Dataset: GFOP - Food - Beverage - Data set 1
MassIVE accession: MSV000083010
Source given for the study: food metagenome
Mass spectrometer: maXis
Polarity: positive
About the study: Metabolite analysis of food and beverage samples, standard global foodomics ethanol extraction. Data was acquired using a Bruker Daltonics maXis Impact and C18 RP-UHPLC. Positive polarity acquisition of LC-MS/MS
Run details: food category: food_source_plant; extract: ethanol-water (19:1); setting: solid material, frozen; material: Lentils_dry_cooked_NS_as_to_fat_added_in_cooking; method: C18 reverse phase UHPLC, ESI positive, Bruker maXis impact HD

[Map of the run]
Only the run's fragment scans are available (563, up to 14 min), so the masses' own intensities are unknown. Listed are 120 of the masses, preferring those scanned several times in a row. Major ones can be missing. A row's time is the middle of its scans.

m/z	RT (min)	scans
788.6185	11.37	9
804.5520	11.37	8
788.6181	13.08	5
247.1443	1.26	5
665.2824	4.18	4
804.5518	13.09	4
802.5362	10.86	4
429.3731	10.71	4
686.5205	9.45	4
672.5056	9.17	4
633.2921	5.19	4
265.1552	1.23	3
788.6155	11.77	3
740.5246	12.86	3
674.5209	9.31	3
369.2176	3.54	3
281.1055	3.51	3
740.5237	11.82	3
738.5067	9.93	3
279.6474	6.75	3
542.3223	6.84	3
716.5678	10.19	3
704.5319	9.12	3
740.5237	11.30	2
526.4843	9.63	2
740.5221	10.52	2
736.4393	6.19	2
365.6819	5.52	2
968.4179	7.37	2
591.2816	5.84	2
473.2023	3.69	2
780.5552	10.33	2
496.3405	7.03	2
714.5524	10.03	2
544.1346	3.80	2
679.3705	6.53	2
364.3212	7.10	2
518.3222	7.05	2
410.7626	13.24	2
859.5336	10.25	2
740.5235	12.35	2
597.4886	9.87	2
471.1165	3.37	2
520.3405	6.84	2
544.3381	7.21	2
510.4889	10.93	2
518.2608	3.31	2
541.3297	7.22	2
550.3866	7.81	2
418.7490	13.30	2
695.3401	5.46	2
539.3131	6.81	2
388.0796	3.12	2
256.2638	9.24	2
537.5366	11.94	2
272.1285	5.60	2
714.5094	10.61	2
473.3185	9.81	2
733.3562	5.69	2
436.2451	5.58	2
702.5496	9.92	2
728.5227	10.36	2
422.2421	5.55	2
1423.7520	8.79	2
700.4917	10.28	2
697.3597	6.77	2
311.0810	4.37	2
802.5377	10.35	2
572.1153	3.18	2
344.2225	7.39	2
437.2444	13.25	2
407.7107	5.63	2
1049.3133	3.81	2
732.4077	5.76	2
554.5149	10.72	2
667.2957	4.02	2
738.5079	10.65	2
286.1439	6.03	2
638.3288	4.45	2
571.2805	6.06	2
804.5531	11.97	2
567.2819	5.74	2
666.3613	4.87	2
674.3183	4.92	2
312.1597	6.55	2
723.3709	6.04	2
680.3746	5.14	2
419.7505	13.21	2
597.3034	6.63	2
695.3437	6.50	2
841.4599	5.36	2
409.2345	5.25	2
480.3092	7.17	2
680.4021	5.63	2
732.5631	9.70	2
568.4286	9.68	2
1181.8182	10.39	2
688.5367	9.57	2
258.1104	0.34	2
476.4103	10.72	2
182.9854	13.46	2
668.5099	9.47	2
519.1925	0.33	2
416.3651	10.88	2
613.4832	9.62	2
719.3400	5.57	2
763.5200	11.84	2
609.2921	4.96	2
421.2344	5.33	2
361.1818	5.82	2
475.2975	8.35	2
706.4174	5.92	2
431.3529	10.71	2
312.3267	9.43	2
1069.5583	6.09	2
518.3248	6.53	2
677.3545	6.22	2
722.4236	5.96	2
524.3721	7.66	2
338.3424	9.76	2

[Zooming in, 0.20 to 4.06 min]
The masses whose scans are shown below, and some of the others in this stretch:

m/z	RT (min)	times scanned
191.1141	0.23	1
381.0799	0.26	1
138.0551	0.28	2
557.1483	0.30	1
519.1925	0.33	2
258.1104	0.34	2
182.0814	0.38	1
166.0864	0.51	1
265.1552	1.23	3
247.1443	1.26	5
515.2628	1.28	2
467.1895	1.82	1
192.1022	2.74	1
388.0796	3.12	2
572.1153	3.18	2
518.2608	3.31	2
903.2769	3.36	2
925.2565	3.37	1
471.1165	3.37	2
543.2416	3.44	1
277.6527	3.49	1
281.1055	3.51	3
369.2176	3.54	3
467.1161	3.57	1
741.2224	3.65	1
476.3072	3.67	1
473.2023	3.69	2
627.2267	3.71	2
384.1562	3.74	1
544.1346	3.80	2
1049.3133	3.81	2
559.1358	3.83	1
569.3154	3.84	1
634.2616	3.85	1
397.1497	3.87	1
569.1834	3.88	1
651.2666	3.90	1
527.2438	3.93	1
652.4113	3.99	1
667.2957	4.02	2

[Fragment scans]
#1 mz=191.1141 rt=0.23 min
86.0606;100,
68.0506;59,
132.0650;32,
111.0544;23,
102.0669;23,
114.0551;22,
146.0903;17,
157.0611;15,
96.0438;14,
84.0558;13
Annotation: Ion C6H15N4O3+, likely [M+H]+ of C6H14N4O3; structure open. Estimated probability 0.77. Class: Carboxylic acids and derivatives.
Chance of each structure for C6H14N4O3 [M+H]+: gamma-Hydroxy-arginine, N=C(N)NCC(O)CC(N)C(=O)O: 22%; other: 78%
Peaks: m/z 132.0650 C5H10NO3+; m/z 114.0551 C5H8NO2+; m/z 102.0669 C3H8N3O+; m/z 96.0438 C5H6NO+; m/z 86.0606 C4H8NO+; m/z 84.0558 C3H6N3+

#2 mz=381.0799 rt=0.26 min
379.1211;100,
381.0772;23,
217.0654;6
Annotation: Ion formula C15H18NaO10+; adduct and structure open. A better scan would help confirm this. Some main peaks are unassigned, so the spectrum may be mixed.

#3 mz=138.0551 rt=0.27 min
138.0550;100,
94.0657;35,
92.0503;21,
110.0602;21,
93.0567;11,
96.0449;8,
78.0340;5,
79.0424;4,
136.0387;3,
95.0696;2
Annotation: Ion formula C7H8NO2+; adduct and structure open. Estimated probability 1.00. Class: Pyridines and derivatives.
Peaks: m/z 138.0550 C7H8NO2+ (precursor); m/z 110.0602 C6H8NO+; m/z 96.0449 C5H6NO+; m/z 94.0657 C6H8N+; m/z 93.0567 C6H7N+•; m/z 92.0503 C6H6N+; m/z 79.0424 C5H5N+•; m/z 78.0340 C5H4N+

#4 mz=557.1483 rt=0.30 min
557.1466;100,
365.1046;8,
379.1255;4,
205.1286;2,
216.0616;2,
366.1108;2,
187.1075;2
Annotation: Ion formula C19H34KO16+; adduct and structure open. Another ion of the same compound would help confirm this.

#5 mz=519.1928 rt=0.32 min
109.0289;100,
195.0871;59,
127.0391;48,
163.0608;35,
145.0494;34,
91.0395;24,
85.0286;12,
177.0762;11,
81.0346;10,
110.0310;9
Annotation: Ion formula C19H35O16+; adduct and structure open. Estimated probability 0.99. Class: Organooxygen compounds.
Peaks: m/z 195.0871 C7H15O6+; m/z 177.0762 C7H13O5+; m/z 163.0608 C6H11O5+; m/z 145.0494 C6H9O4+; m/z 127.0391 C6H7O3+; m/z 109.0289 C6H5O2+; m/z 91.0395 C3H7O3+; m/z 85.0286 C4H5O2+; m/z 81.0346 C5H5O+

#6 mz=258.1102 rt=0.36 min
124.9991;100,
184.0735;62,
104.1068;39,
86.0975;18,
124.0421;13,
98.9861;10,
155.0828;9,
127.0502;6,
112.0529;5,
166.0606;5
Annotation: Glycero-3-phosphocholine, C8H20NO6P, [M+H]+, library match (level 2). SMILES C[N+](C)(C)CCOP(=O)([O-])OCC(O)CO. Class: Lipids and lipid-like molecules / Glycerophospholipids.
Peaks: m/z 184.0735 C5H15NO4P+ phosphocholine head group; m/z 124.9991 C2H6O4P+; m/z 104.1068 C5H14NO+ choline; m/z 86.0975 C5H12N+

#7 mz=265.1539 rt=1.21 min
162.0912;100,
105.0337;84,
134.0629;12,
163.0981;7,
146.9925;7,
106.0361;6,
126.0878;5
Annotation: Ion C14H21N2O3+, likely [M+H]+ of C14H20N2O3; structure open. Estimated probability 0.97. Class: Benzene and substituted derivatives.
Peaks: m/z 162.0912 C10H12NO+; m/z 105.0337 C7H5O+

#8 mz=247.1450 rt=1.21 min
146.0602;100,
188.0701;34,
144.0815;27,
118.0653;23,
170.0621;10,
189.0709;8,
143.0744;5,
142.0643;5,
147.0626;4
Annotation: Ion formula C14H19N2O2+; adduct and structure open. Estimated probability 1.00.
Peaks: m/z 188.0701 C11H10NO2+; m/z 146.0602 C9H8NO+; m/z 144.0815 C10H10N+; m/z 118.0653 C8H8N+

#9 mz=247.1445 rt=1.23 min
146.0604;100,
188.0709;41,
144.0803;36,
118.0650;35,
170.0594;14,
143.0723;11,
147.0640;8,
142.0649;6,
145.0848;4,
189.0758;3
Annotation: Ion formula C14H19N2O2+; adduct and structure open. Estimated probability 1.00. Class: Carboxylic acids and derivatives.
Peaks: m/z 188.0709 C11H10NO2+; m/z 170.0594 C11H8NO+; m/z 146.0604 C9H8NO+; m/z 144.0803 C10H10N+; m/z 143.0723 C10H9N+•; m/z 142.0649 C10H8N+; m/z 118.0650 C8H8N+

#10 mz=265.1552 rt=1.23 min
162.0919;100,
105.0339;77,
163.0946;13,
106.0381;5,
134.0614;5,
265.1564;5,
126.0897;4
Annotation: Ion C14H21N2O3+, likely [M+H]+ of C14H20N2O3; structure open. Estimated probability 0.97. Class: Benzene and substituted derivatives.
Peaks: m/z 265.1564 C14H21N2O3+ (precursor); m/z 162.0919 C10H12NO+; m/z 105.0339 C7H5O+

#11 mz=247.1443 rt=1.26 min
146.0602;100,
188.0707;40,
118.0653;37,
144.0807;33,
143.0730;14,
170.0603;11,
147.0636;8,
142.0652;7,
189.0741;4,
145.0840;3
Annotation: Ion formula C14H19N2O2+; adduct and structure open. Estimated probability 1.00. Class: Carboxylic acids and derivatives.
Peaks: m/z 188.0707 C11H10NO2+; m/z 170.0603 C11H8NO+; m/z 146.0602 C9H8NO+; m/z 144.0807 C10H10N+; m/z 143.0730 C10H9N+•; m/z 142.0652 C10H8N+; m/z 118.0653 C8H8N+

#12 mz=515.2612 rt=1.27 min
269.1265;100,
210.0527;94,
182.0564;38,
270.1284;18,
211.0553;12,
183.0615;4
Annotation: Tentative composition C28H36N4NaO4+. Estimated probability 0.53.
Peaks: m/z 269.1265 C14H18N2NaO2+; m/z 210.0527 C11H9NNaO2+; m/z 182.0564 C7H8N3O3+

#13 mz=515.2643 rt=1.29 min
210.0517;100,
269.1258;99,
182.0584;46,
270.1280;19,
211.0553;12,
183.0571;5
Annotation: Tentative composition C28H36N4NaO4+. Estimated probability 0.53.
Peaks: m/z 210.0517 C8H8N3O4+; m/z 182.0584 C10H9NNaO+

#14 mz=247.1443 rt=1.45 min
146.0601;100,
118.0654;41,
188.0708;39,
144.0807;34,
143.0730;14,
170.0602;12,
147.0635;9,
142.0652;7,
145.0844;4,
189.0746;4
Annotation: Ion formula C14H19N2O2+; adduct and structure open. Estimated probability 1.00. Class: Carboxylic acids and derivatives.
Peaks: m/z 188.0708 C11H10NO2+; m/z 170.0602 C11H8NO+; m/z 146.0601 C9H8NO+; m/z 144.0807 C10H10N+; m/z 143.0730 C10H9N+•; m/z 142.0652 C10H8N+; m/z 118.0654 C8H8N+

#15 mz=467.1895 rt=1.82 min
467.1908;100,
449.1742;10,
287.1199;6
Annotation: Ion formula C21H32NaO10+; adduct and structure open. A better scan would help confirm this.

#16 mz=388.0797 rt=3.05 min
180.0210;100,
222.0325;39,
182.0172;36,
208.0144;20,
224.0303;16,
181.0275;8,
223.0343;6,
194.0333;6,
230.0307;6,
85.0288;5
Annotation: Ion C16H19ClNO8+, likely [M+H]+ of C16H18ClNO8; structure open. Estimated probability 0.96.
Peaks: m/z 230.0307 C8H8NO7+; m/z 222.0325 C11H9ClNO2+; m/z 181.0275 C6H10ClO4+; m/z 180.0210 C9H7ClNO+; m/z 85.0288 C4H5O2+

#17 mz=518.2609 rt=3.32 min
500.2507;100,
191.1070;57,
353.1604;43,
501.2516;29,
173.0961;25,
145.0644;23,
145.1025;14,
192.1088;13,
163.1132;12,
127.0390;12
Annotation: Tentative composition C24H40NO11+. Another ion of the same compound would help confirm this. Estimated probability 0.50.
Peaks: m/z 500.2507 C24H38NO10+; m/z 353.1604 C18H25O7+; m/z 191.1070 C12H15O2+; m/z 173.0961 C12H13O+; m/z 145.0644 C10H9O+; m/z 127.0390 C6H7O3+

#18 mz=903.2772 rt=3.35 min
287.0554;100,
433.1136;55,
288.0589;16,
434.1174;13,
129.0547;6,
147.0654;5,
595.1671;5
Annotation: Ion C39H51O24+, likely [M+H]+ of C39H50O24; structure open. Estimated probability 0.96. Class: Flavonoids.
Chance of each structure for C39H50O24 [M+H]+: CC1OC(Oc2c(-c3ccc(O)cc3)oc3cc(OC4OC(C)C(O)C(O)C4OC4OC(CO)C(O)C(O)C4OC4OC(CO)C(O)C(O)C4O)cc(O)c3c2=O)C(O)C(O)C1O: 13%; CC1OC(OCC2OC(OC3C(Oc4c(-c5ccc(O)cc5)oc5cc(OC6OC(C)C(O)C(O)C6O)cc(O)c5c4=O)OC(CO)C(O)C3O)C(O)C(O)C2O)C(O)C(O)C1O: 8%; CC1OC(OC2C(O)C(C)OC(Oc3cc(O)c4c(=O)c(OC5OC(COC6OC(CO)C(O)C(O)C6O)C(O)C(O)C5O)c(-c5ccc(O)cc5)oc4c3)C2O)C(O)C(O)C1O: 7%; CC1OC(Oc2cc(O)c3c(=O)c(OC4OC(C)C(OC5OC(CO)C(O)C(O)C5O)C(O)C4O)c(-c4ccc(O)cc4)oc3c2)C(O)C(O)C1OC1OC(CO)C(O)C(O)C1O: 4%; other: 68%
Peaks: m/z 595.1671 C27H31O15+; m/z 433.1136 C21H21O10+; m/z 287.0554 C15H11O6+; m/z 147.0654 C6H11O4+; m/z 129.0547 C6H9O3+

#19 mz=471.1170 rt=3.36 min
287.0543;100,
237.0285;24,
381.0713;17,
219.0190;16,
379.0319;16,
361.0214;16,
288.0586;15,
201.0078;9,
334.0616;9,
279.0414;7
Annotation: Reads as iron adduct ion (FeC16H31O12+). Estimated probability 0.71.

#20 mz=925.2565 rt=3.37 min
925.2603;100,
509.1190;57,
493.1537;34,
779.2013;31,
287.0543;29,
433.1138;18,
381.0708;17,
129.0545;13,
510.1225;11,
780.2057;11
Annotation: Comes out with scan 18, and together they fit one molecule, C39H50O24, as [M+H]+ there and [M+Na]+ here. So this ion is probably C39H50NaO24+.
Peaks: m/z 925.2603 C39H50NaO24+ (precursor); m/z 779.2013 C33H40NaO20+; m/z 493.1537 C18H30NaO14+; m/z 433.1138 C21H21O10+; m/z 129.0545 C6H9O3+

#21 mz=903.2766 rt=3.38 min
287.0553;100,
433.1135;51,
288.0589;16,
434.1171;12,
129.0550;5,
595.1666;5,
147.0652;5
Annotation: Ion C39H51O24+, likely [M+H]+ of C39H50O24; structure open. Estimated probability 0.97.
Chance of each structure for C39H50O24 [M+H]+: CC1OC(Oc2c(-c3ccc(O)cc3)oc3cc(OC4OC(C)C(O)C(O)C4OC4OC(CO)C(O)C(O)C4OC4OC(CO)C(O)C(O)C4O)cc(O)c3c2=O)C(O)C(O)C1O: 13%; CC1OC(OCC2OC(OC3C(Oc4c(-c5ccc(O)cc5)oc5cc(OC6OC(C)C(O)C(O)C6O)cc(O)c5c4=O)OC(CO)C(O)C3O)C(O)C(O)C2O)C(O)C(O)C1O: 8%; CC1OC(OC2C(O)C(C)OC(Oc3cc(O)c4c(=O)c(OC5OC(COC6OC(CO)C(O)C(O)C6O)C(O)C(O)C5O)c(-c5ccc(O)cc5)oc4c3)C2O)C(O)C(O)C1O: 7%; CC1OC(Oc2cc(O)c3c(=O)c(OC4OC(C)C(OC5OC(CO)C(O)C(O)C5O)C(O)C4O)c(-c4ccc(O)cc4)oc3c2)C(O)C(O)C1OC1OC(CO)C(O)C(O)C1O: 4%; other: 68%
Peaks: m/z 595.1666 C27H31O15+; m/z 433.1135 C21H21O10+; m/z 287.0553 C15H11O6+; m/z 147.0652 C6H11O4+; m/z 129.0550 C6H9O3+

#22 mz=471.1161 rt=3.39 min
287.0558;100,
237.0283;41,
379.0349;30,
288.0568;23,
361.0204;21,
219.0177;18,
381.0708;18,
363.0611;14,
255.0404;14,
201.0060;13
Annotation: Reads as iron adduct ion (FeC16H31O12+). Estimated probability 0.71.

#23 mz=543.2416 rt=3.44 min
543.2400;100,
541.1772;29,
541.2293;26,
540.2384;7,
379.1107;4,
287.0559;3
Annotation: Ion formula C24H40NaO12+; adduct and structure open. Another ion of the same compound would help confirm this.

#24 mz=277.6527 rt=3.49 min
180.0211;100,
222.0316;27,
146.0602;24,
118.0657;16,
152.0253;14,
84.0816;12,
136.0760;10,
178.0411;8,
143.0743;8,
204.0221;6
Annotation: Formula: undetermined. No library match.

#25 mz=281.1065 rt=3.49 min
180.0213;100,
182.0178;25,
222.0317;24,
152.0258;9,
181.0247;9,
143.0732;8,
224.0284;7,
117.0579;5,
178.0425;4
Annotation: Ion formula C14H18ClN2O2+; adduct and structure open. Estimated probability 0.94. Class: Carboxylic acids and derivatives.
Peaks: m/z 222.0317 C11H9ClNO2+; m/z 180.0213 C9H7ClNO+; m/z 178.0425 C10H9ClN+; m/z 152.0258 C8H7ClN+

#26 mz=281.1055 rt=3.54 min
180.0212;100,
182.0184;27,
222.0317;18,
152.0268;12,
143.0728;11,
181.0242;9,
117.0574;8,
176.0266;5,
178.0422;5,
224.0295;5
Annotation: Ion formula C14H18ClN2O2+; adduct and structure open. Estimated probability 0.94.
Peaks: m/z 222.0317 C11H9ClNO2+; m/z 180.0212 C9H7ClNO+; m/z 178.0422 C10H9ClN+; m/z 176.0266 C10H7ClN+; m/z 152.0268 C8H7ClN+; m/z 143.0728 C10H9N+•

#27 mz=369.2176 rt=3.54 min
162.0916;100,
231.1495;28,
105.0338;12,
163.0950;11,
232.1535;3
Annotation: Ion C22H29N2O3+, likely [M+H]+ of C22H28N2O3; structure open. Estimated probability 0.98.
Peaks: m/z 231.1495 C14H19N2O+; m/z 162.0916 C10H12NO+; m/z 105.0338 C7H5O+

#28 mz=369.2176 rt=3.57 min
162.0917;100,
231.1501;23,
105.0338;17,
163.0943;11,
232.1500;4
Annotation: Ion C22H29N2O3+, likely [M+H]+ of C22H28N2O3; structure open. Estimated probability 0.98.
Peaks: m/z 231.1501 C14H19N2O+; m/z 162.0917 C10H12NO+; m/z 105.0338 C7H5O+

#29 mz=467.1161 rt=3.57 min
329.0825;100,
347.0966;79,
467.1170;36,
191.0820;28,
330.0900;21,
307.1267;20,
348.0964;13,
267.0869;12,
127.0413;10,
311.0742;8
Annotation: Tentative composition C19H24NaO12+. A better scan would help confirm this.

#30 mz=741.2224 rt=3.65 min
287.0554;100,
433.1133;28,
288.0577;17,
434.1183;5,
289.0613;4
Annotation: Ion C33H41O19+, likely [M+H]+ of C33H40O19; structure open. Estimated probability 1.00. Class: Flavonoids.
Chance of each structure for C33H40O19 [M+H]+: CC1OC(Oc2cc(O)c3c(=O)c(OC4OC(C)C(O)C(O)C4OC4OC(CO)C(O)C(O)C4O)c(-c4ccc(O)cc4)oc3c2)C(O)C(O)C1O: 13%; CC1OC(Oc2cc(O)c3c(=O)c(OC4OC(C)C(OC5OC(CO)C(O)C(O)C5O)C(O)C4O)c(-c4ccc(O)cc4)oc3c2)C(O)C(O)C1O: 13%; Kaempferol-3-Glucoside-2''-Rhamnoside-7-Rhamnoside, CC1OC(Oc2cc(O)c3c(=O)c(OC4OC(CO)C(O)C(O)C4OC4OC(C)C(O)C(O)C4O)c(-c4ccc(O)cc4)oc3c2)C(O)C(O)C1O: 8%; CC1OC(Oc2c(-c3ccc(O)cc3)oc3cc(OC4OC(CO)C(O)C(O)C4OC4OC(C)C(O)C(O)C4O)cc(O)c3c2=O)C(O)C(O)C1O: 8%; other: 58%
Peaks: m/z 433.1133 C21H21O10+; m/z 287.0554 C15H11O6+

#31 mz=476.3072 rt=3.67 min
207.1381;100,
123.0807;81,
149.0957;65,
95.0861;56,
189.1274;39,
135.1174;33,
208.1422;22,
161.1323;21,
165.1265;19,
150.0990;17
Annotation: Tentatively decaethylene glycol, OCCOCCOCCOCCOCCOCCOCCOCCOCCOCCO (C20H42O11, [M+NH4]+). A better scan would help confirm this. Estimated probability 0.56.
Chance of each structure for C20H42O11 [M+NH4]+: decaethylene glycol, OCCOCCOCCOCCOCCOCCOCCOCCOCCOCCO: 56%; other: 44%
Peaks: m/z 207.1381 C13H19O2+; m/z 189.1274 C13H17O+; m/z 161.1323 C12H17+; m/z 149.0957 C10H13O+; m/z 135.1174 C10H15+; m/z 123.0807 C8H11O+; m/z 95.0861 C7H11+

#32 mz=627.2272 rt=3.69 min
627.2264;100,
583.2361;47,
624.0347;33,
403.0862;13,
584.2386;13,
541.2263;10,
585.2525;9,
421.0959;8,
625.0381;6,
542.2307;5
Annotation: Tentative composition C27H40NaO15+. Estimated probability 0.67.
Peaks: m/z 627.2264 C27H40NaO15+ (precursor); m/z 583.2361 C26H40NaO13+; m/z 541.2263 C24H38NaO12+; m/z 421.0959 C14H22NaO13+; m/z 403.0862 C14H20NaO12+

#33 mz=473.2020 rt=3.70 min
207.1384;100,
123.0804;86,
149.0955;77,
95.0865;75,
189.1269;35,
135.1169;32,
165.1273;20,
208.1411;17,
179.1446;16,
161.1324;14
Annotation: Ion formula C22H33O11+; adduct and structure open. Estimated probability 0.99.
Peaks: m/z 207.1384 C13H19O2+; m/z 189.1269 C13H17O+; m/z 165.1273 C11H17O+; m/z 161.1324 C12H17+; m/z 149.0955 C10H13O+; m/z 135.1169 C10H15+; m/z 123.0804 C8H11O+; m/z 95.0865 C7H11+

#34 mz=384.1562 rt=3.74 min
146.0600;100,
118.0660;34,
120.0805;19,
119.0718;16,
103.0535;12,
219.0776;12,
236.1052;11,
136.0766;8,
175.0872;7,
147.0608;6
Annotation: Tentative composition C20H22N3O5+. Estimated probability 0.63.
Peaks: m/z 236.1052 C13H16O4+•; m/z 219.0776 C11H11N2O3+; m/z 175.0872 C10H11N2O+; m/z 146.0600 C9H8NO+; m/z 136.0766 C8H10NO+; m/z 120.0805 C8H10N+; m/z 118.0660 C8H8N+; m/z 103.0535 C8H7+

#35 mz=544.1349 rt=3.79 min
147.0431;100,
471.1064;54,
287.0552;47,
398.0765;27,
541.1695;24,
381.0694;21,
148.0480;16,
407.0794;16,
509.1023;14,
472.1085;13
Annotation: Precursor loses C6H10O4 to 398.0765. Formula: undetermined. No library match.

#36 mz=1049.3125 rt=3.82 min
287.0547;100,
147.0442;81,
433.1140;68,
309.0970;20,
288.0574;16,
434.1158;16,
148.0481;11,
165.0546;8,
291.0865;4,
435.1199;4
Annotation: Ion C48H57O26+, likely [M+H]+ of C48H56O26; structure open. Estimated probability 0.97. Class: Flavonoids.
Peaks: m/z 433.1140 C21H21O10+; m/z 309.0970 C15H17O7+; m/z 291.0865 C15H15O6+; m/z 287.0547 C15H11O6+; m/z 165.0546 C9H9O3+; m/z 147.0442 C9H7O2+

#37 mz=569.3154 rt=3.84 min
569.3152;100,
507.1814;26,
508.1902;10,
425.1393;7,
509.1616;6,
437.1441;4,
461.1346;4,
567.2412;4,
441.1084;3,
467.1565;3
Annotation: Tentative composition C24H50NaO13+. Another ion of the same compound would help confirm this.

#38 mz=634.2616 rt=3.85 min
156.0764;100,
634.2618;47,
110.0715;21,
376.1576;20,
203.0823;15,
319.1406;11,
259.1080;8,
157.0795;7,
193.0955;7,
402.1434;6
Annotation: By mass alone: 156.0764 C6H10N3O2+, 110.0715 C5H8N3+. Possible markers: 110.0715 (histidine immonium). Formula: undetermined. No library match.

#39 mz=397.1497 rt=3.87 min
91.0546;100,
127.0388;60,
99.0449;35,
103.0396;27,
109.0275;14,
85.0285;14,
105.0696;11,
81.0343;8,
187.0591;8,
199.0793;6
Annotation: Ion formula C19H25O9+; adduct and structure open. Estimated probability 0.99.
Peaks: m/z 127.0388 C6H7O3+; m/z 105.0696 C8H9+; m/z 103.0396 C4H7O3+; m/z 99.0449 C5H7O2+; m/z 91.0546 C7H7+; m/z 85.0285 C4H5O2+; m/z 81.0343 C5H5O+

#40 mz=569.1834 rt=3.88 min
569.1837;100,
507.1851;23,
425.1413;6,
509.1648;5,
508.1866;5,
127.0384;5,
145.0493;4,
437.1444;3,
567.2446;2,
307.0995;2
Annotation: Ion C24H34NaO14+, likely [M+Na]+ of C24H34O14; structure open. Estimated probability 0.87.
Peaks: m/z 569.1837 C24H34NaO14+ (precursor); m/z 509.1648 C22H30NaO12+; m/z 507.1851 C23H32NaO11+; m/z 437.1444 C21H25O10+; m/z 425.1413 C18H26NaO10+; m/z 307.0995 C10H20NaO9+; m/z 145.0493 C6H9O4+; m/z 127.0384 C6H7O3+

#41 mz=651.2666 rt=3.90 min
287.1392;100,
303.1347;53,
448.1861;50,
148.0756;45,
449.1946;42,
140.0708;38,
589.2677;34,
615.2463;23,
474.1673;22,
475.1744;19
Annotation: Ion C33H39N4O10+, likely [M+H]+ of C33H38N4O10; structure open. Estimated probability 0.89. Class: Tetrapyrroles and derivatives.
Peaks: m/z 615.2463 C33H35N4O8+; m/z 589.2677 C32H37N4O7+; m/z 474.1673 C26H24N3O6+; m/z 449.1946 C25H27N3O5+•; m/z 448.1861 C25H26N3O5+; m/z 303.1347 C16H19N2O4+; m/z 287.1392 C16H19N2O3+; m/z 148.0756 C9H10NO+; m/z 140.0708 C7H10NO2+

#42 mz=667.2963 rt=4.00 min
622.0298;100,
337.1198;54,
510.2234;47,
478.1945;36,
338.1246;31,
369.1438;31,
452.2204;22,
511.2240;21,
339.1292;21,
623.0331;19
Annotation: Ion C34H43N4O10+, likely [M+H]+ of C34H42N4O10; structure open. Estimated probability 0.91. Class: Tetrapyrroles and derivatives.
Chance of each structure for C34H42N4O10 [M+H]+: COC(=O)C1C(=O)c2c([nH]c(CC3NC(=O)C(C)=C3CCO)c2C)C1c1[nH]c(CC2NC(=O)C(C(O)CO)=C2C)c(C)c1CCC(=O)O (in silico): 16%; other: 84%
Peaks: m/z 510.2234 C27H32N3O7+; m/z 478.1945 C23H30N2O9+•; m/z 369.1438 C20H21N2O5+; m/z 339.1292 C13H23O10+; m/z 338.1246 C16H20NO7+; m/z 337.1198 C19H17N2O4+

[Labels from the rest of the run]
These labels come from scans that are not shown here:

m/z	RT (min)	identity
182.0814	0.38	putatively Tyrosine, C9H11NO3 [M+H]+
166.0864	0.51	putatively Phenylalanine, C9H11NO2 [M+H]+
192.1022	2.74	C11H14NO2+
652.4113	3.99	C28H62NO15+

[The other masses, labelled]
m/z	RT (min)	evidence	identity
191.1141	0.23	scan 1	probably C6H14N4O3 [M+H]+
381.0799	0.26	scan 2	probably C15H18NaO10+ (the spectrum may be mixed)
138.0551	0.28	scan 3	C7H8NO2+
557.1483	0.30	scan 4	probably C19H34KO16+
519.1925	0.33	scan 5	C19H35O16+
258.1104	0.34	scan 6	putatively Glycero-3-phosphocholine, C8H20NO6P [M+H]+
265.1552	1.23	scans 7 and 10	probably C14H20N2O3 [M+H]+
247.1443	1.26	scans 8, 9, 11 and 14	C14H19N2O2+
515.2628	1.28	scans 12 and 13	tentatively C28H36N4NaO4+
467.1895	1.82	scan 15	probably C21H32NaO10+
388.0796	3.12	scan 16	probably C16H18ClNO8 [M+H]+
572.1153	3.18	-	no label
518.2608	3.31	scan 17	tentatively C24H40NO11+
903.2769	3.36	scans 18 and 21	probably C39H50O24 [M+H]+
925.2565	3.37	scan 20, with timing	probably [M+Na]+ of the molecule that gives 903.2769 (C39H50O24)
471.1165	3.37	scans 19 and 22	probably an iron adduct ion
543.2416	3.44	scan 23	probably C24H40NaO12+
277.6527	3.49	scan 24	no label
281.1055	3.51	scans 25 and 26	C14H18ClN2O2+
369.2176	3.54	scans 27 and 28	probably C22H28N2O3 [M+H]+
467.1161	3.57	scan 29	tentatively C19H24NaO12+
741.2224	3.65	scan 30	probably C33H40O19 [M+H]+
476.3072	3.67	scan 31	tentatively decaethylene glycol, C20H42O11 [M+NH4]+, usually a lab contaminant
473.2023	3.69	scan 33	C22H33O11+
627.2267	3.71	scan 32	tentatively C27H40NaO15+
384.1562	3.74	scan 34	tentatively C20H22N3O5+
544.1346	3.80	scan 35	no label
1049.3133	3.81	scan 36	probably C48H56O26 [M+H]+
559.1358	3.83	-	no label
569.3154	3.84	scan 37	tentatively C24H50NaO13+
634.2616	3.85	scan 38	no label
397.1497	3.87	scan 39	C19H25O9+
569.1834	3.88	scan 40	probably C24H34O14 [M+Na]+
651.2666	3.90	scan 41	probably C33H38N4O10 [M+H]+
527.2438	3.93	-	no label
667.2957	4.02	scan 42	probably C34H42N4O10 [M+H]+

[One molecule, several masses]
- At 3.36 min, 2 masses probably come from one molecule, C39H50O24: 903.2769 [M+H]+ and 925.2565 [M+Na]+.